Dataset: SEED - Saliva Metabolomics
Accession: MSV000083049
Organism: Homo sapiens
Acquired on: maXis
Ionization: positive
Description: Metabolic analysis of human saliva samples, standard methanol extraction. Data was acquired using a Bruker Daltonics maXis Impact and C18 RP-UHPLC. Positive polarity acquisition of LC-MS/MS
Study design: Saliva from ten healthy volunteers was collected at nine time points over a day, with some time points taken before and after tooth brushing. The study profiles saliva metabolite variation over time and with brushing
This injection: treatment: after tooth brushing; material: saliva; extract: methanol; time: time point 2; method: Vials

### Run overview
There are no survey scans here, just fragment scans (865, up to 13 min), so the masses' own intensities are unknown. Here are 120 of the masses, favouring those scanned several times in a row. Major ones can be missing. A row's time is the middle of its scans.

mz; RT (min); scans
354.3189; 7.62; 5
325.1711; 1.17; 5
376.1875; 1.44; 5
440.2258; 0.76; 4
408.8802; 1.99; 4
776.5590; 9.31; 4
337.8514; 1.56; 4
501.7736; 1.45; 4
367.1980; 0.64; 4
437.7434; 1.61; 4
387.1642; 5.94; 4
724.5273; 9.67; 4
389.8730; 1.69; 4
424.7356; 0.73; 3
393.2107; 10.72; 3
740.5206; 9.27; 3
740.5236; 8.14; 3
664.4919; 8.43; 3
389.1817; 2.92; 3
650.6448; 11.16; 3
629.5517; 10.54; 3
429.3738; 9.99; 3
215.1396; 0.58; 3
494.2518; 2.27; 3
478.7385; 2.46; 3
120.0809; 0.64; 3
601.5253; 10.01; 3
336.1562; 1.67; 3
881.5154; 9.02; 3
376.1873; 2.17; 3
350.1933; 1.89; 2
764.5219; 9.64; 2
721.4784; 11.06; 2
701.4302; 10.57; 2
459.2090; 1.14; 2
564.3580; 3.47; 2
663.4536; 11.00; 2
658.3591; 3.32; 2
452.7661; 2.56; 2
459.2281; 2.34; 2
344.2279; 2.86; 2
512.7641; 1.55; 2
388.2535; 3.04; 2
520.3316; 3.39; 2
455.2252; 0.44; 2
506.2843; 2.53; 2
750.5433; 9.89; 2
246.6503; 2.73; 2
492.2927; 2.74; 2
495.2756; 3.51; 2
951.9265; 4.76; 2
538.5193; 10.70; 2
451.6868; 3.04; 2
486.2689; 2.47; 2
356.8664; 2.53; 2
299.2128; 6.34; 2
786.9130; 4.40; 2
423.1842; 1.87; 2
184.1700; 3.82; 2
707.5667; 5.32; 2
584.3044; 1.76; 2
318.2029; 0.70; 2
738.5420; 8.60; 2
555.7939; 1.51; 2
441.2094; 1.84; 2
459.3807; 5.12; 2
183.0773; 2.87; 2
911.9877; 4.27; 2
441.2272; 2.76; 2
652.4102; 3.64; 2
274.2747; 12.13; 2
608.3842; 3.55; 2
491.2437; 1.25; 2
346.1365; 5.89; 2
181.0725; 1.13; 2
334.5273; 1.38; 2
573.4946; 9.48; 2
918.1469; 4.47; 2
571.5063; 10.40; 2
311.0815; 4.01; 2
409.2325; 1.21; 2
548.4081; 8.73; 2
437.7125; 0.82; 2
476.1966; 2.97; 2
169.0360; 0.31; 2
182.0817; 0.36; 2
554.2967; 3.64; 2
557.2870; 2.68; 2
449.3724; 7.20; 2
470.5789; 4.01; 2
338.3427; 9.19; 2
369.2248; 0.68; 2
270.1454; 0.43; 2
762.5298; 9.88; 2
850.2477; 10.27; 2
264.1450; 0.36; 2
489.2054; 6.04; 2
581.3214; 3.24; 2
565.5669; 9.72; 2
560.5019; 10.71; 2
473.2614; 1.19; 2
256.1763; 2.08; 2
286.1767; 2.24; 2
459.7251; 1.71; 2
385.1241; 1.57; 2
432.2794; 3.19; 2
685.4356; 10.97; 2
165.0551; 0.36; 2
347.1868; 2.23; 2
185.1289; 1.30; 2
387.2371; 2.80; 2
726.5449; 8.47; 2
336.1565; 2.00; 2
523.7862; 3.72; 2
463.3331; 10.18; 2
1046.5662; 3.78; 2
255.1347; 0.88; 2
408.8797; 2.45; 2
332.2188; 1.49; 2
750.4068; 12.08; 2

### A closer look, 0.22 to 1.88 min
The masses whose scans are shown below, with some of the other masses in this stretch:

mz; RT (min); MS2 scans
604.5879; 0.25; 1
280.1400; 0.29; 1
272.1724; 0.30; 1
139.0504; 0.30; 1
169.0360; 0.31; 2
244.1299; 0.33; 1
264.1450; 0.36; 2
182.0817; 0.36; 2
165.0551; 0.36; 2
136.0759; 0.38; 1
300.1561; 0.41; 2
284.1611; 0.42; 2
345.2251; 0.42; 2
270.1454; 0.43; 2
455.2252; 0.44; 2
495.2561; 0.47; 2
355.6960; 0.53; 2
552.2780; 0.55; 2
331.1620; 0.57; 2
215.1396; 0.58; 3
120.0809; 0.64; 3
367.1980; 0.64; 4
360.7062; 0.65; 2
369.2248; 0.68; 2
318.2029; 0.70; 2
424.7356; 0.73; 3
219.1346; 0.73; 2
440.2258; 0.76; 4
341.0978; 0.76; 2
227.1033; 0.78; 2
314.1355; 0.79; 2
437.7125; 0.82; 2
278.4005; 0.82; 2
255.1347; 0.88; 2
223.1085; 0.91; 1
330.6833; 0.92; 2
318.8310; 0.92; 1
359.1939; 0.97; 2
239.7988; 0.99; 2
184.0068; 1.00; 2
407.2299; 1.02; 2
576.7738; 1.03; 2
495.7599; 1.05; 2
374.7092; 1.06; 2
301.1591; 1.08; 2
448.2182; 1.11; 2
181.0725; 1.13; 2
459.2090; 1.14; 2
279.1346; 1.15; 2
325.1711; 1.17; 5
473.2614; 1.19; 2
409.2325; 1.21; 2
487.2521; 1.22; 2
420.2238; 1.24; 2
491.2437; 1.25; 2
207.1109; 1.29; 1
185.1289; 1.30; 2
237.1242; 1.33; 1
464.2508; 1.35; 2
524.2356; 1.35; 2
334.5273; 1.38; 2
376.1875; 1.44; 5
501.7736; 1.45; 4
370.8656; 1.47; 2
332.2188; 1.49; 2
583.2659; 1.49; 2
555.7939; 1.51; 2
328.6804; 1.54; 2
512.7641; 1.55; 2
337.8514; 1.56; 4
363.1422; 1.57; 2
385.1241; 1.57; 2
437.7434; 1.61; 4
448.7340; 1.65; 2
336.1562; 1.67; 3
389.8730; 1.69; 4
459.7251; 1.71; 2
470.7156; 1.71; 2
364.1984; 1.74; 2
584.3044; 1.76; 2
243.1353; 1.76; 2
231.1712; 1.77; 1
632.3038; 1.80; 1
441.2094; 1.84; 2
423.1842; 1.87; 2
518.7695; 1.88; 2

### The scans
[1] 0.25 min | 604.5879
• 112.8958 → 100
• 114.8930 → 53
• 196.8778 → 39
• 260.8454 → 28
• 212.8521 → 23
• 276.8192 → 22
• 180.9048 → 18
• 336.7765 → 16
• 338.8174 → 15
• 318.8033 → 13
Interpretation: Likely inorganic or metal-containing ion.

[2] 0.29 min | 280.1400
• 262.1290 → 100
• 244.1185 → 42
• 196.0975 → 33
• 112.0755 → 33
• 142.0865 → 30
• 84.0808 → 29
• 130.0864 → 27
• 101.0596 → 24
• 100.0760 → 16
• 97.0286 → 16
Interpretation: Likely formula C11H21NO7 ([M+H]+, ion C11H22NO7+).
Chance of each structure for C11H21NO7 [M+H]+: O=C(O)CCCCNCC(=O)C(O)C(O)C(O)CO (17%) | O=CC(NCCCCC(=O)O)C(O)C(O)C(O)CO (5%) | O=C(O)CCCCNCC1(O)OC(CO)C(O)C1O (in silico) (3%) | not listed (75%)
Peak formulas, by exact mass: 84.0808: C5H10N+ | 97.0286: C5H5O2+ | 100.0760: C5H10NO+ | 101.0596: C5H9O2+ | 112.0755: C6H10NO+ | 130.0864: C6H12NO2+ | 142.0865: C7H12NO2+ | 196.0975: C10H14NO3+ | 244.1185: C11H18NO5+ (2 H2O lost) | 262.1290: C11H20NO6+ (H2O lost)

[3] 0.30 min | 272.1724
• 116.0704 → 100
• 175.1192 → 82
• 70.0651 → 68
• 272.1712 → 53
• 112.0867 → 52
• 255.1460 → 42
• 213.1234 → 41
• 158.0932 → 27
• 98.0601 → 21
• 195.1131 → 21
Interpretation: Composition C11H22N5O3+; not identified further.
Peak formulas, by exact mass: 70.0651: C4H8N+ | 98.0601: C5H8NO+ | 112.0867: C5H10N3+ | 116.0704: C5H10NO2+ | 158.0932: C6H12N3O2+ | 175.1192: C6H15N4O2+ (C5H7NO lost) | 195.1131: C10H15N2O2+ (CH7N3O lost) | 213.1234: C10H17N2O3+ (CH5N3 lost) | 255.1460: C11H19N4O3+ (NH3 lost) | 272.1712: precursor

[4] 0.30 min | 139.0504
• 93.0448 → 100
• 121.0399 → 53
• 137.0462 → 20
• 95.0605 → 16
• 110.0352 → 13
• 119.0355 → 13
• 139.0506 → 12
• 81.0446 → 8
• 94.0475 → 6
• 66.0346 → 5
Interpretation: Tentative: Urocanic acid (C6H6N2O2, [M+H]+), O=C(O)C=Cc1cnc[nH]1, or a close isomer.
Peak formulas, by exact mass: 66.0346: C4H4N+ (C2H3NO2 lost) | 93.0448: C5H5N2+ (CH2O2 lost) | 95.0605: C5H7N2+ (CO2 lost) | 121.0399: C6H5N2O+ (H2O lost)

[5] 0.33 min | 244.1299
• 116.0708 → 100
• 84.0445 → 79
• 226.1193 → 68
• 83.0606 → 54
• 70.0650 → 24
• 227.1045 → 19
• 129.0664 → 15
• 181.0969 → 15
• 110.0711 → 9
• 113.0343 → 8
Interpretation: Composition C10H18N3O4+; not identified further. Likely class: Carboxylic acids and derivatives.
Peak formulas, by exact mass: 70.0650: C4H8N+ | 83.0606: C4H7N2+ | 84.0445: C4H6NO+ | 110.0711: C5H8N3+ | 113.0343: C4H5N2O2+ | 116.0708: C5H10NO2+ | 129.0664: C5H9N2O2+ | 181.0969: C9H13N2O2+ (CH5NO2 lost) | 226.1193: C10H16N3O3+ (H2O lost) | 227.1045: C10H15N2O4+ (NH3 lost)

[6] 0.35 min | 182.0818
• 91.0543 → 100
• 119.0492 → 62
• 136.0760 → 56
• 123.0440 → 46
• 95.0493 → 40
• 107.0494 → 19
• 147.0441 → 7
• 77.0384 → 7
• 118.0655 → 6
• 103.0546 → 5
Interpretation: C9H11NO3, seen as [M+H]+. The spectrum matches Tyrosine, c1(CC(N)C(=O)O)ccc(O)cc1 (MSI level 2).
Peak formulas, by exact mass: 77.0384: C6H5+ phenyl | 91.0543: C7H7+ benzyl/tropylium | 95.0493: C6H7O+ (piece *c1ccc(O)cc1) | 103.0546: C8H7+ (CH5NO3 lost) | 107.0494: C7H7O+ hydroxybenzyl | 118.0655: C8H8N+ (CH2O2 + H2O lost) | 119.0492: C8H7O+ (CH5NO2 lost) | 123.0440: C7H7O2+ (C2H5NO lost) | 136.0760: C8H10NO+ tyrosine immonium | 147.0441: C9H7O2+ (H2O + NH3 lost)

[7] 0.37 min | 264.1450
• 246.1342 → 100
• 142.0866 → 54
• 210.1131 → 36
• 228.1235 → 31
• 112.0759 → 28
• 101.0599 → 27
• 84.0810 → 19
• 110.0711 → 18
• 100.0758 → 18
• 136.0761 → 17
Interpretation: Best ion formula, uncertain: C11H22NO6+.
Peak formulas, by exact mass: 84.0810: C5H10N+ | 100.0758: C5H10NO+ | 101.0599: C5H9O2+ | 112.0759: C6H10NO+ | 136.0761: C8H10NO+ | 142.0866: C7H12NO2+ | 210.1131: C11H16NO3+ (3 H2O lost) | 228.1235: C11H18NO4+ (2 H2O lost) | 246.1342: C11H20NO5+ (H2O lost)

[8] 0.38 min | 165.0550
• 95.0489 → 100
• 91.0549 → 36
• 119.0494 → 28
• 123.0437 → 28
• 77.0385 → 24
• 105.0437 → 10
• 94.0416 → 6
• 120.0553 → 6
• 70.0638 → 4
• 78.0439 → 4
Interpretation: Elutes with scan 6, and the two masses fit one molecule, C9H11NO3, as [M+H]+ there and [M+H-NH3]+ here. So this ion is probably C9H9O3+.
Peak formulas, by exact mass: 77.0385: C6H5+ (C3H4O3 lost) | 91.0549: C7H7+ (C2H2O3 lost) | 95.0489: C6H7O+ (C3H2O2 lost) | 119.0494: C8H7O+ (CH2O2 lost) | 123.0437: C7H7O2+ (C2H2O lost)

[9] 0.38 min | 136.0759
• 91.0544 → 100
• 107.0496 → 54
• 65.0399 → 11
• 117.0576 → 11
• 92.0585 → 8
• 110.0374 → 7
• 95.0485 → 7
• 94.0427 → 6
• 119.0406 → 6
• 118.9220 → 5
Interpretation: Composition C8H10NO+; not identified further. Possibly formed in the source.
Peak formulas, by exact mass: 91.0544: C7H7+ (CH3NO lost) | 95.0485: C6H7O+ (C2H3N lost) | 107.0496: C7H7O+ (CH3N lost) | 117.0576: C8H7N+•

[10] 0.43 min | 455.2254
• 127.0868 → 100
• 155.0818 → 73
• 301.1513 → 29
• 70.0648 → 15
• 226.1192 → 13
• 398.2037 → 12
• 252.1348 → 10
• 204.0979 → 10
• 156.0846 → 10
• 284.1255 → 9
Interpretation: Likely formula C19H30N6O7 ([M+H]+, ion C19H31N6O7+).
Chance of each structure for C19H30N6O7 [M+H]+: NCC(=O)N1CCCC1C(=O)N1CCCC1C(=O)NC(CCC(N)=O)C(=O)NCC(=O)O (in silico) (21%) | not listed (79%)
Peak formulas, by exact mass: 70.0648: C4H8N+ | 127.0868: C6H11N2O+ | 155.0818: C7H11N2O2+ | 204.0979: C7H14N3O4+ | 226.1192: C10H16N3O3+ | 252.1348: C12H18N3O3+ | 284.1255: C12H18N3O5+ | 301.1513: C12H21N4O5+ | 398.2037: C17H28N5O6+ (C2H3NO lost)

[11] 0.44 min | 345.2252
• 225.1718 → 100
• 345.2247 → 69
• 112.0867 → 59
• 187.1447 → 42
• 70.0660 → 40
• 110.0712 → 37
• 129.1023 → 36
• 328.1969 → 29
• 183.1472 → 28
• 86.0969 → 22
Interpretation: Likely formula C14H28N6O4 ([M+H]+, ion C14H29N6O4+).
Chance of each structure for C14H28N6O4 [M+H]+: Arg-Leu-Gly, CC(C)CC(NC(=O)C(N)CCCN=C(N)N)C(=O)NCC(=O)O (16%) | Arg-Ile-Gly, CCC(C)C(NC(=O)C(N)CCCN=C(N)N)C(=O)NCC(=O)O (10%) | not listed (74%)
Peak formulas, by exact mass: 70.0660: C4H8N+ | 86.0969: C5H12N+ | 110.0712: C5H8N3+ | 112.0867: C5H10N3+ | 129.1023: C6H13N2O+ | 187.1447: C9H19N2O2+ | 225.1718: C11H21N4O+ | 328.1969: C14H26N5O4+ (NH3 lost) | 345.2247: precursor

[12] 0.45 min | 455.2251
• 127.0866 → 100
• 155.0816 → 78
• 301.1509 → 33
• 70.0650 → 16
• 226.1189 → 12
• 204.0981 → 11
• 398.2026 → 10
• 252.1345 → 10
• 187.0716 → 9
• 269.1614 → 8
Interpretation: Likely formula C19H30N6O7 ([M+H]+, ion C19H31N6O7+). Likely class: Polypeptides.
Chance of each structure for C19H30N6O7 [M+H]+: NCC(=O)N1CCCC1C(=O)N1CCCC1C(=O)NC(CCC(N)=O)C(=O)NCC(=O)O (in silico) (21%) | not listed (79%)
Peak formulas, by exact mass: 70.0650: C4H8N+ | 127.0866: C6H11N2O+ | 155.0816: C7H11N2O2+ | 204.0981: C7H14N3O4+ | 226.1189: C10H16N3O3+ | 252.1345: C12H18N3O3+ | 301.1509: C12H21N4O5+ | 398.2026: C17H28N5O6+ (C2H3NO lost)

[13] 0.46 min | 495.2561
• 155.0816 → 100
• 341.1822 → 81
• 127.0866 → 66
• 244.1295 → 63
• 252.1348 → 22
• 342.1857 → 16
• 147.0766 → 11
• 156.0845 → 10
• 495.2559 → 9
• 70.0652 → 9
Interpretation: Likely formula C22H34N6O7 ([M+H]+, ion C22H35N6O7+).
Chance of each structure for C22H34N6O7 [M+H]+: NCC(=O)N1CCCC1C(=O)N1CCCC1C(=O)N1CCCC1C(=O)NC(CCC(N)=O)C(=O)O (in silico) (23%) | not listed (77%)
Peak formulas, by exact mass: 70.0652: C4H8N+ | 127.0866: C6H11N2O+ | 147.0766: C5H11N2O3+ | 155.0816: C7H11N2O2+ | 244.1295: C10H18N3O4+ | 252.1348: C12H18N3O3+ | 341.1822: C15H25N4O5+ | 495.2559: precursor

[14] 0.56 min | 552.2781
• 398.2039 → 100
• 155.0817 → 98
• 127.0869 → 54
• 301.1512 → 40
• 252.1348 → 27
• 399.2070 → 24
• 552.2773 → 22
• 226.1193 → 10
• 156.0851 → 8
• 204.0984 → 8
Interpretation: Likely formula C24H37N7O8 ([M+H]+, ion C24H38N7O8+).
Chance of each structure for C24H37N7O8 [M+H]+: NCC(=O)N1CCCC1C(=O)N1CCCC1C(=O)N1CCCC1C(=O)NC(CCC(N)=O)C(=O)NCC(=O)O (in silico) (22%) | not listed (78%)
Peak formulas, by exact mass: 127.0869: C6H11N2O+ | 155.0817: C7H11N2O2+ | 226.1193: C10H16N3O3+ | 252.1348: C12H18N3O3+ | 301.1512: C12H21N4O5+ | 398.2039: C17H28N5O6+ | 552.2773: precursor

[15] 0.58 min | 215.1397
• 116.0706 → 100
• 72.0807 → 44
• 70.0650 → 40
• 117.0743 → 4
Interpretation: Neutral formula C10H18N2O3 ([M+H]+); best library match Valylproline, SMILES CC(C)C(N)C(=O)N1CCCC1C(=O)O.
Peak formulas, by exact mass: 70.0650: C4H8N+ pyrrolinium (proline/pyrrolidine immonium) | 72.0807: C4H10N+ valine immonium | 116.0706: C5H10NO2+ (piece *N1CCCC1C(=O)O)

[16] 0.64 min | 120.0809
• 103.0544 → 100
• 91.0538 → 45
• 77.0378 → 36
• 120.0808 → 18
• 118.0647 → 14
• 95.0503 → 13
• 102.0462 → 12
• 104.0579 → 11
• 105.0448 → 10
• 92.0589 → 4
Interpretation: Composition C8H10N+; not identified further.
Peak formulas, by exact mass: 77.0378: C6H5+ (C2H5N lost) | 91.0538: C7H7+ (CH3N lost) | 102.0462: C8H6+• | 103.0544: C8H7+ (NH3 lost) | 120.0808: precursor

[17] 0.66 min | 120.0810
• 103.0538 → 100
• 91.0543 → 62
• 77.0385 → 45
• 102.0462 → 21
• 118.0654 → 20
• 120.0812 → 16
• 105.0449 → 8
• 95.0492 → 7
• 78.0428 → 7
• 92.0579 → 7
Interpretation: Composition C8H10N+; not identified further.
Peak formulas, by exact mass: 77.0385: C6H5+ (C2H5N lost) | 91.0543: C7H7+ (CH3N lost) | 102.0462: C8H6+• | 103.0538: C8H7+ (NH3 lost) | 120.0812: precursor

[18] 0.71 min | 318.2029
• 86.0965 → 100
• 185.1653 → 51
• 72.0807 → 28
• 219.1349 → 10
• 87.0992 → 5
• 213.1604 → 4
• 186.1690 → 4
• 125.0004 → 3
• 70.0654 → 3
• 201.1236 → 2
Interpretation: Likely formula C14H27N3O5 ([M+H]+, ion C14H28N3O5+).
Chance of each structure for C14H27N3O5 [M+H]+: Val-Ile-Ser, CCC(C)C(NC(=O)C(N)C(C)C)C(=O)NC(CO)C(=O)O (13%) | Val-Leu-Ser, CC(C)CC(NC(=O)C(N)C(C)C)C(=O)NC(CO)C(=O)O (6%) | Ile-Val-Ser, CCC(C)C(N)C(=O)NC(C(=O)NC(CO)C(=O)O)C(C)C (6%) | Leu-Val-Ser, CC(C)CC(N)C(=O)NC(C(=O)NC(CO)C(=O)O)C(C)C (3%) | not listed (72%)
Peak formulas, by exact mass: 72.0807: C4H10N+ | 86.0965: C5H12N+ | 185.1653: C10H21N2O+ | 219.1349: C9H19N2O4+ (C5H9NO lost)

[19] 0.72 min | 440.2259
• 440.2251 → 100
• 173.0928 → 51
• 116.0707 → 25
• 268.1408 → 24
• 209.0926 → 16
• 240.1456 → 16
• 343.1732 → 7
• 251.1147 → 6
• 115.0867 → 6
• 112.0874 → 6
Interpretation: Likely formula C18H29N7O6 ([M+H]+, ion C18H30N7O6+). Likely class: Polypeptides.
Chance of each structure for C18H29N7O6 [M+H]+: N=C(N)NCCCC(NC(=O)C1CCC(=O)N1)C(=O)NCC(=O)N1CCCC1C(=O)O (in silico) (21%) | not listed (79%)
Peak formulas, by exact mass: 112.0874: C5H10N3+ | 115.0867: C5H11N2O+ | 116.0707: C5H10NO2+ | 173.0928: C7H13N2O3+ | 209.0926: C10H13N2O3+ | 251.1147: C11H15N4O3+ | 268.1408: C11H18N5O3+ | 343.1732: C13H23N6O5+ (C5H7NO lost) | 440.2251: precursor

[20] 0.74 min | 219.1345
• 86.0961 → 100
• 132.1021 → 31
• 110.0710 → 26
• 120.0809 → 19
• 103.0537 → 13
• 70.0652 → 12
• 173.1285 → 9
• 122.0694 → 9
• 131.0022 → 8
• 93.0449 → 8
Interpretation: Likely formula C9H18N2O4 ([M+H]+, ion C9H19N2O4+).
Chance of each structure for C9H18N2O4 [M+H]+: Ser-Ile, CCC(C)C(NC(=O)C(N)CO)C(=O)O (15%) | Serylleucine, CC(C)CC(NC(=O)C(N)CO)C(=O)O (13%) | not listed (72%)
Peak formulas, by exact mass: 70.0652: C4H8N+ | 86.0961: C5H12N+ | 93.0449: C5H5N2+ | 103.0537: C8H7+ | 120.0809: C8H10N+ | 132.1021: C6H14NO2+ (C3H5NO2 lost) | 173.1285: C8H17N2O2+ (CH2O2 lost)

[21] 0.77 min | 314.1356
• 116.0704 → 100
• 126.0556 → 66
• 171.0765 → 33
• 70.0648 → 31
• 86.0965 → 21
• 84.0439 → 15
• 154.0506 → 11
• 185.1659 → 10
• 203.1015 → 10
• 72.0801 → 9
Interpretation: Likely formula C13H19N3O6 ([M+H]+, ion C13H20N3O6+).
Chance of each structure: O=C1CCC(C(=O)NC(CO)C(=O)N2CCCC2C(=O)O)N1 as [M+H]+ (in silico) (19%) | Glu-Ser-Pro, NC(CCC(=O)O)C(=O)NC(CO)C(=O)N1CCCC1C(=O)O as [M+H-H2O]+ (4%) | not listed (77%)
Peak formulas, by exact mass: 70.0648: C4H8N+ | 72.0801: C4H10N+ | 84.0439: C4H6NO+ | 86.0965: C5H12N+ | 116.0704: C5H10NO2+ | 126.0556: C6H8NO2+ | 154.0506: C7H8NO3+ | 171.0765: C7H11N2O3+ | 203.1015: C8H15N2O4+

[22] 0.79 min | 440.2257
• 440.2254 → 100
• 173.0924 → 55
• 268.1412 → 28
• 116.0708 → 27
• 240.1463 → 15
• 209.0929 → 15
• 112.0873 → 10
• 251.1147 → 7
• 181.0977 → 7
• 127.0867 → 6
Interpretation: Likely formula C18H29N7O6 ([M+H]+, ion C18H30N7O6+).
Chance of each structure for C18H29N7O6 [M+H]+: N=C(N)NCCCC(NC(=O)C1CCC(=O)N1)C(=O)NCC(=O)N1CCCC1C(=O)O (in silico) (21%) | not listed (79%)
Peak formulas, by exact mass: 112.0873: C5H10N3+ | 116.0708: C5H10NO2+ | 127.0867: C6H11N2O+ | 173.0924: C7H13N2O3+ | 181.0977: C9H13N2O2+ | 209.0929: C10H13N2O3+ | 251.1147: C11H15N4O3+ | 268.1412: C11H18N5O3+ | 440.2254: precursor

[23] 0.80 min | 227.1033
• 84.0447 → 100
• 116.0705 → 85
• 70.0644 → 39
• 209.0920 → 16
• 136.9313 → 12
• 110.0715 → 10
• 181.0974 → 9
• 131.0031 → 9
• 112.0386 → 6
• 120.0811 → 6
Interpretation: Formula C10H14N2O4, ion [M+H]+. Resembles PyroGlu-Pro (O=C1CCC(C(=O)N2CCCC2C(=O)O)N1) but not peak for peak; possibly an isomer.
Peak formulas, by exact mass: 70.0644: C4H8N+ | 84.0447: C4H6NO+ | 116.0705: C5H10NO2+ | 181.0974: C9H13N2O2+ (CH2O2 lost) | 209.0920: C10H13N2O3+ (H2O lost)

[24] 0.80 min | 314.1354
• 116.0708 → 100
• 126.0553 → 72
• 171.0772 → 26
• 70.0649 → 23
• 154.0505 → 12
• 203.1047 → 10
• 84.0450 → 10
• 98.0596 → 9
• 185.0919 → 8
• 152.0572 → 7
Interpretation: Likely formula C13H19N3O6 ([M+H]+, ion C13H20N3O6+).
Chance of each structure: O=C1CCC(C(=O)NC(CO)C(=O)N2CCCC2C(=O)O)N1 as [M+H]+ (in silico) (19%) | Glu-Ser-Pro, NC(CCC(=O)O)C(=O)NC(CO)C(=O)N1CCCC1C(=O)O as [M+H-H2O]+ (4%) | not listed (77%)
Peak formulas, by exact mass: 70.0649: C4H8N+ | 84.0450: C4H6NO+ | 98.0596: C5H8NO+ | 116.0708: C5H10NO2+ | 126.0553: C6H8NO2+ | 154.0505: C7H8NO3+ | 171.0772: C7H11N2O3+ | 185.0919: C8H13N2O3+ | 203.1047: C11H13N3O+•

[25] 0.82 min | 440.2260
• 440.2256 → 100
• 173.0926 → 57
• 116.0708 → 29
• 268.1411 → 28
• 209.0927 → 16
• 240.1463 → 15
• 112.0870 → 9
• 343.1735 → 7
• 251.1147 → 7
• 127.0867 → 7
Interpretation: Likely formula C18H29N7O6 ([M+H]+, ion C18H30N7O6+).
Chance of each structure for C18H29N7O6 [M+H]+: N=C(N)NCCCC(NC(=O)C1CCC(=O)N1)C(=O)NCC(=O)N1CCCC1C(=O)O (in silico) (21%) | not listed (79%)
Peak formulas, by exact mass: 112.0870: C5H10N3+ | 116.0708: C5H10NO2+ | 127.0867: C6H11N2O+ | 173.0926: C7H13N2O3+ | 209.0927: C10H13N2O3+ | 251.1147: C11H15N4O3+ | 268.1411: C11H18N5O3+ | 343.1735: C13H23N6O5+ (C5H7NO lost) | 440.2256: precursor

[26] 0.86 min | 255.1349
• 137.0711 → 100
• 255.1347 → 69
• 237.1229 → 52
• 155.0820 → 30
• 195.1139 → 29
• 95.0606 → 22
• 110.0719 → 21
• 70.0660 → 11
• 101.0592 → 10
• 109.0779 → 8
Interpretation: Best ion formula, uncertain: C12H19N2O4+. The call may need more than this one scan.
Peak formulas, by exact mass: 70.0660: C4H8N+ | 95.0606: C5H7N2+ | 101.0592: C5H9O2+ | 137.0711: C7H9N2O+ | 155.0820: C7H11N2O2+ | 195.1139: C10H15N2O2+ (C2H4O2 lost) | 237.1229: C12H17N2O3+ (H2O lost) | 255.1347: precursor

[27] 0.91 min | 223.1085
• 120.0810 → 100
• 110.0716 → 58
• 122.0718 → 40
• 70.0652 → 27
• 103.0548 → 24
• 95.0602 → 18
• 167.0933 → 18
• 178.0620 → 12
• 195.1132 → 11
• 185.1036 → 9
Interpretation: Likely formula C11H14N2O3 ([M+H]+, ion C11H15N2O3+).
Chance of each structure for C11H14N2O3 [M+H]+: Glycyl-phenylalanine, NCC(=O)NC(Cc1ccccc1)C(=O)O (6%) | 2-acetamido-N-hydroxy-3-phenylpropanamide, CC(=O)NC(Cc1ccccc1)C(=O)NO (5%) | not listed (89%)
Peak formulas, by exact mass: 70.0652: C4H8N+ | 95.0602: C5H7N2+ | 103.0548: C8H7+ | 120.0810: C8H10N+ | 122.0718: C8H10O+• | 167.0933: C9H13NO2+• | 178.0620: C10H10O3+• | 195.1132: C10H15N2O2+ (CO lost)

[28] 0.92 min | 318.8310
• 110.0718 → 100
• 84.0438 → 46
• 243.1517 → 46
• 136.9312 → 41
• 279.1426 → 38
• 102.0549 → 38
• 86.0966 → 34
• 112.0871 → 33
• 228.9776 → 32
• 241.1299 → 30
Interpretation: Low-mass fragments fit 102.0549 C4H8NO2+, 86.0966 C5H12N+.

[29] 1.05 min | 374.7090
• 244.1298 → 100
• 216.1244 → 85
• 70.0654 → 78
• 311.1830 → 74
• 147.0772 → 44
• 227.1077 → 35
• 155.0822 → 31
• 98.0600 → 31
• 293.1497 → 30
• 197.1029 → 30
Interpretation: Low-mass fragments fit 70.0654 C4H8N+.

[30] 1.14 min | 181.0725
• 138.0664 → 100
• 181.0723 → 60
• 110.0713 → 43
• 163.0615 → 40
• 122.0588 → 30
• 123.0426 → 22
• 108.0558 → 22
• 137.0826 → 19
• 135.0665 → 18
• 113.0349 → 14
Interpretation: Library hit: Theobromine; C7H8N4O2; [M+H]+; Cn1cnc2c1c(=O)[nH]c(=O)n2C.
Peak formulas, by exact mass: 108.0558: C5H6N3+ (C2H3NO2 lost) | 110.0713: C5H8N3+ (C2HNO2 lost) | 113.0349: C4H5N2O2+ (C3H4N2 lost) | 122.0588: C5H6N4+• | 123.0426: C5H5N3O+• | 135.0665: C6H7N4+ (CH2O2 lost) | 137.0826: C6H9N4+ (CO2 lost) | 138.0664: C6H8N3O+ (HNCO lost) | 163.0615: C7H7N4O+ (H2O lost) | 181.0723: precursor

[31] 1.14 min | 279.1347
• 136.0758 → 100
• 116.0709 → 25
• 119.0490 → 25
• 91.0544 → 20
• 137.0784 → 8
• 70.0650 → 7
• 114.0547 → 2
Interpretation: [M+H]+, C14H18N2O4, NC(Cc1ccc(O)cc1)C(=O)N1CCCC1C(=O)O, tyrosyl-proline [level 2].
Peak formulas, by exact mass: 70.0650: C4H8N+ pyrrolinium (proline/pyrrolidine immonium) | 91.0544: C7H7+ benzyl/tropylium | 114.0547: C5H8NO2+ (piece *N1CCCC1C(=O)O) | 116.0709: C5H10NO2+ (piece *N1CCCC1C(=O)O) | 119.0490: C8H7O+ | 136.0758: C8H10NO+ tyrosine immonium

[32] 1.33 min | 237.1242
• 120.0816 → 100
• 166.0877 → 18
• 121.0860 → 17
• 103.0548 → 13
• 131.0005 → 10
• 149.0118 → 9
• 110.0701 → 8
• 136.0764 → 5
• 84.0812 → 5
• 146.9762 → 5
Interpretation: Likely formula C12H16N2O3 ([M+H]+, ion C12H17N2O3+).
Peak formulas, by exact mass: 84.0812: C5H10N+ | 103.0548: C8H7+ | 120.0816: C8H10N+ | 136.0764: C8H10NO+ | 166.0877: C9H12NO2+ (C3H5NO lost)

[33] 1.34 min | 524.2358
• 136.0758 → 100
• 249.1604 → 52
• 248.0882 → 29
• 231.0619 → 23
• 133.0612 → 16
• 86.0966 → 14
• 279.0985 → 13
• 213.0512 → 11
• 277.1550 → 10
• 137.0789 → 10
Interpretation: Likely formula C23H33N5O9 ([M+H]+, ion C23H34N5O9+).
Peak formulas, by exact mass: 86.0966: C5H12N+ | 133.0612: C4H9N2O3+ | 136.0758: C8H10NO+ | 213.0512: C8H9N2O5+ | 231.0619: C8H11N2O6+ | 248.0882: C8H14N3O6+ | 249.1604: C14H21N2O2+ | 277.1550: C15H21N2O3+ | 279.0985: C13H15N2O5+

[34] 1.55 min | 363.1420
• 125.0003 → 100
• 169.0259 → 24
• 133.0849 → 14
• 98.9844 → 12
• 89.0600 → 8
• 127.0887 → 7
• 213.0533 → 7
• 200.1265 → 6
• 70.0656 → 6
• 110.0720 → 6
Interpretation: [M+H]+ of C12H27O10P; best candidate, uncertain: hexaethylene glycol monophosphate, O=P(O)(O)OCCOCCOCCOCCOCCOCCO. Likely class: Organic phosphoric acids and derivatives.
Chance of each structure for C12H27O10P [M+H]+: hexaethylene glycol monophosphate, O=P(O)(O)OCCOCCOCCOCCOCCOCCO (59%) | bis[2-[2-(2-hydroxyethoxy)ethoxy]ethyl] hydrogen phosphate, O=P(O)(OCCOCCOCCO)OCCOCCOCCO (11%) | not listed (30%)
Peak formulas, by exact mass: 89.0600: C4H9O2+ | 98.9844: H4O4P+ | 125.0003: C2H6O4P+ | 133.0849: C6H13O3+ | 169.0259: C4H10O5P+ | 213.0533: C6H14O6P+

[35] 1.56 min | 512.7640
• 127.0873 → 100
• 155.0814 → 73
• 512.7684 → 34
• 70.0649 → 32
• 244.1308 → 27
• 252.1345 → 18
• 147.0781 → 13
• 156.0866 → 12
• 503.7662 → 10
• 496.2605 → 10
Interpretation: Low-mass fragments fit 70.0649 C4H8N+.

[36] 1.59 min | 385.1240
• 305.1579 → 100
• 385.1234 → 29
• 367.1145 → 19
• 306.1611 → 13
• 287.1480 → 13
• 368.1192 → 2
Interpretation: Elutes with scan 34, and the two masses fit one molecule, C12H27O10P, as [M+H]+ there and [M+Na]+ here. Likely hexaethylene glycol monophosphate, O=P(O)(O)OCCOCCOCCOCCOCCOCCO (C12H27O10P, [M+Na]+).
Chance of each structure for C12H27O10P [M+Na]+: hexaethylene glycol monophosphate, O=P(O)(O)OCCOCCOCCOCCOCCOCCO (72%) | not listed (28%)
Peak formulas, by exact mass: 287.1480: C12H24NaO6+ (H3PO4 lost) | 305.1579: C12H26NaO7+ (HPO3 lost) | 367.1145: C12H25NaO9P+ (H2O lost) | 385.1234: precursor

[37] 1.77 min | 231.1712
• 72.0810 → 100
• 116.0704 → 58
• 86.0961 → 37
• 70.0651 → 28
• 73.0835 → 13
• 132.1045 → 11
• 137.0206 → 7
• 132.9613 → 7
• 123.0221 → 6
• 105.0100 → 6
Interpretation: Likely formula C11H22N2O3 ([M+H]+, ion C11H23N2O3+).
Peak formulas, by exact mass: 70.0651: C4H8N+ | 72.0810: C4H10N+ | 86.0961: C5H12N+ | 116.0704: C5H10NO2+

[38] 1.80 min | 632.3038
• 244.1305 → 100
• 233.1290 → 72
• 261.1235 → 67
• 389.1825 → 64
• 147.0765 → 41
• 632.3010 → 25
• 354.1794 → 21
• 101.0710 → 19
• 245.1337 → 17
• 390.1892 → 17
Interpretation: [M+H]+ of C29H41N7O9; a weak lead is Gliadins, NC(=O)CCC(NC(=O)C1CCCN1C(=O)C(CCC(N)=O)NC(=O)C1CCCN1C(=O)C(N)Cc1ccc(O)cc1)C(=O)O or something close to it.
Chance of each structure for C29H41N7O9 [M+H]+: Gliadins, NC(=O)CCC(NC(=O)C1CCCN1C(=O)C(CCC(N)=O)NC(=O)C1CCCN1C(=O)C(N)Cc1ccc(O)cc1)C(=O)O (40%) | NC(=O)CCC(NC(=O)C1CCCN1)C(=O)NC(Cc1ccc(O)cc1)C(=O)NC(CCC(N)=O)C(=O)N1CCCC1C(=O)O (13%) | not listed (47%)
Peak formulas, by exact mass: 101.0710: C4H9N2O+ | 147.0765: C5H11N2O3+ | 233.1290: C13H17N2O2+ | 261.1235: C14H17N2O3+ | 632.3010: precursor

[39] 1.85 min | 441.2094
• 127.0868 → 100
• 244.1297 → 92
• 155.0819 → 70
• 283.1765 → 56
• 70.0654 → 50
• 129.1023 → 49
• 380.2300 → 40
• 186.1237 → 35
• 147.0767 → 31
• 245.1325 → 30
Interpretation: Likely formula C18H28N6O7 ([M+H]+, ion C18H29N6O7+).
Chance of each structure for C18H28N6O7 [M+H]+: NC(=O)CCC(NC(=O)C1CCCN1C(=O)C1CCCN1C(=O)CNC(N)=O)C(=O)O (in silico) (17%) | not listed (83%)
Peak formulas, by exact mass: 70.0654: C4H8N+ | 127.0868: C6H11N2O+ | 129.1023: C6H13N2O+ | 147.0767: C5H11N2O3+ | 155.0819: C7H11N2O2+ | 186.1237: C8H16N3O2+ | 244.1297: C10H18N3O4+

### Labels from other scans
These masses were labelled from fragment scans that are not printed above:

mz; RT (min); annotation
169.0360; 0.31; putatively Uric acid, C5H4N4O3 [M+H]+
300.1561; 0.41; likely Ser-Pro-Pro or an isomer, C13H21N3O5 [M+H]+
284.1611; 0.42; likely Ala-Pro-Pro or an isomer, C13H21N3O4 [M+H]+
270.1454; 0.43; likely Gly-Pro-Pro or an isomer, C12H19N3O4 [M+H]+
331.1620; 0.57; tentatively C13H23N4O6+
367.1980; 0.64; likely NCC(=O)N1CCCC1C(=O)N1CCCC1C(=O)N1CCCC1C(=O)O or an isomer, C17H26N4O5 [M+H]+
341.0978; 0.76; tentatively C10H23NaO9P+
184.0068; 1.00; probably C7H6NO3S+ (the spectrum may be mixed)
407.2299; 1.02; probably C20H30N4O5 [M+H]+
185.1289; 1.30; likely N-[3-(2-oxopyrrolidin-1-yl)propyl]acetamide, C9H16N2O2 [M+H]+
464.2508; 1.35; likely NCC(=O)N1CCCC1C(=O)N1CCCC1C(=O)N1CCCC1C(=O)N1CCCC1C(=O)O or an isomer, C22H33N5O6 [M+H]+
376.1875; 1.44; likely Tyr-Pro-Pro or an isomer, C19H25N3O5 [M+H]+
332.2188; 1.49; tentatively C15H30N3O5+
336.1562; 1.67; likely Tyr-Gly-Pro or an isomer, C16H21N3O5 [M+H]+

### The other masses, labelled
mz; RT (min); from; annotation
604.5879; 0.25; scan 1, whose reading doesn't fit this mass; unlabelled
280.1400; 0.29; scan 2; probably C11H21NO7 [M+H]+
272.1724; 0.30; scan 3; C11H22N5O3+
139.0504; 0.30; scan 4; tentatively Urocanic acid or an isomer, C6H6N2O2 [M+H]+
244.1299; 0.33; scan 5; C10H18N3O4+
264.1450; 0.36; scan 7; tentatively C11H22NO6+
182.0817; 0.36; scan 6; putatively Tyrosine, C9H11NO3 [M+H]+
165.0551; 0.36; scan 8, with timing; probably [M+H-NH3]+ of the molecule that gives 182.0817 (putatively Tyrosine)
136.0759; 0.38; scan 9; C8H10NO+
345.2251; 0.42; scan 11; probably C14H28N6O4 [M+H]+
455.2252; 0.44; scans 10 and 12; probably C19H30N6O7 [M+H]+
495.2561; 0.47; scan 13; probably C22H34N6O7 [M+H]+
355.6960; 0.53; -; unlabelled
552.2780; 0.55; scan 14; probably C24H37N7O8 [M+H]+
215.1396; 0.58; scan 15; putatively Valylproline, C10H18N2O3 [M+H]+
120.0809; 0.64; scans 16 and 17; C8H10N+
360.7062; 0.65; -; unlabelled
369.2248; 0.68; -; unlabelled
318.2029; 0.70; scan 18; probably C14H27N3O5 [M+H]+
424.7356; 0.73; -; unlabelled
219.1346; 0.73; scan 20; probably C9H18N2O4 [M+H]+
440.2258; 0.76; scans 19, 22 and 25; probably C18H29N7O6 [M+H]+
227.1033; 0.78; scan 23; tentatively PyroGlu-Pro or an isomer, C10H14N2O4 [M+H]+
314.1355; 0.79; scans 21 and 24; probably C13H19N3O6 [M+H]+
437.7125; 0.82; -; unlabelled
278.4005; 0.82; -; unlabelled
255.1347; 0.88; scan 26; tentatively C12H19N2O4+
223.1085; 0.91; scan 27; probably C11H14N2O3 [M+H]+
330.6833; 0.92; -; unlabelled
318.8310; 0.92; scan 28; unlabelled
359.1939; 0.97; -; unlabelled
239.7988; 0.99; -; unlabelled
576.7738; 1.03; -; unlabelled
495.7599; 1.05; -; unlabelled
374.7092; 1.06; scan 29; unlabelled
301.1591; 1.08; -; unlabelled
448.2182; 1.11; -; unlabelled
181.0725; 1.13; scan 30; putatively Theobromine, C7H8N4O2 [M+H]+
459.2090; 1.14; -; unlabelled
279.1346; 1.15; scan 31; putatively tyrosyl-proline, C14H18N2O4 [M+H]+
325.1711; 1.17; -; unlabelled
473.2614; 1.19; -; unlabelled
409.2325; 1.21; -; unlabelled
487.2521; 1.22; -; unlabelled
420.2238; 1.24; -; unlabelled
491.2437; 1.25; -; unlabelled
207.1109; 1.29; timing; probably [M+Na]+ of the molecule that gives 185.1289 (likely N-[3-(2-oxopyrrolidin-1-yl)propyl]acetamide)
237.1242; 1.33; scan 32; probably C12H16N2O3 [M+H]+
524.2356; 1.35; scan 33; probably C23H33N5O9 [M+H]+
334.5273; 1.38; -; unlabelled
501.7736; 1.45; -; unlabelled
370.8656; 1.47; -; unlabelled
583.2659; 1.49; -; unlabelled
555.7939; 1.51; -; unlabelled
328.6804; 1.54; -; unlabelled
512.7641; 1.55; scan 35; unlabelled
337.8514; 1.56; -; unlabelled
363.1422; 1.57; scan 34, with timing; probably [M+H]+ of the molecule that gives 385.1241 (likely hexaethylene glycol monophosphate), usually a lab contaminant
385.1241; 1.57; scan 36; likely hexaethylene glycol monophosphate, C12H27O10P [M+Na]+, usually a lab contaminant
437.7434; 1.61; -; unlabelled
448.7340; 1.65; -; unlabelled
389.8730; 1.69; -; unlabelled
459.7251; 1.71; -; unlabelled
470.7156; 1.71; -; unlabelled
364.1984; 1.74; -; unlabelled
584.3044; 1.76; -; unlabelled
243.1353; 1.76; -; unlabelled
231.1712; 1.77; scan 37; probably C11H22N2O3 [M+H]+
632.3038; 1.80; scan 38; tentatively Gliadins or an isomer, C29H41N7O9 [M+H]+
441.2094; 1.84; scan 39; probably C18H28N6O7 [M+H]+
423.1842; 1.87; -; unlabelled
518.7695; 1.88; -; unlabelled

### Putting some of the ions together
- At 0.36 min, 2 masses probably come from one molecule, putatively Tyrosine (C9H11NO3): 182.0817 [M+H]+ and 165.0551 [M+H-NH3]+.
- At 1.30 min, 2 masses probably come from one molecule, likely N-[3-(2-oxopyrrolidin-1-yl)propyl]acetamide (C9H16N2O2): 185.1289 [M+H]+ and 207.1109 [M+Na]+.
- At 1.57 min, 2 masses probably come from one molecule, likely hexaethylene glycol monophosphate (C12H27O10P), usually a lab contaminant: 385.1241 [M+Na]+ and 363.1422 [M+H]+.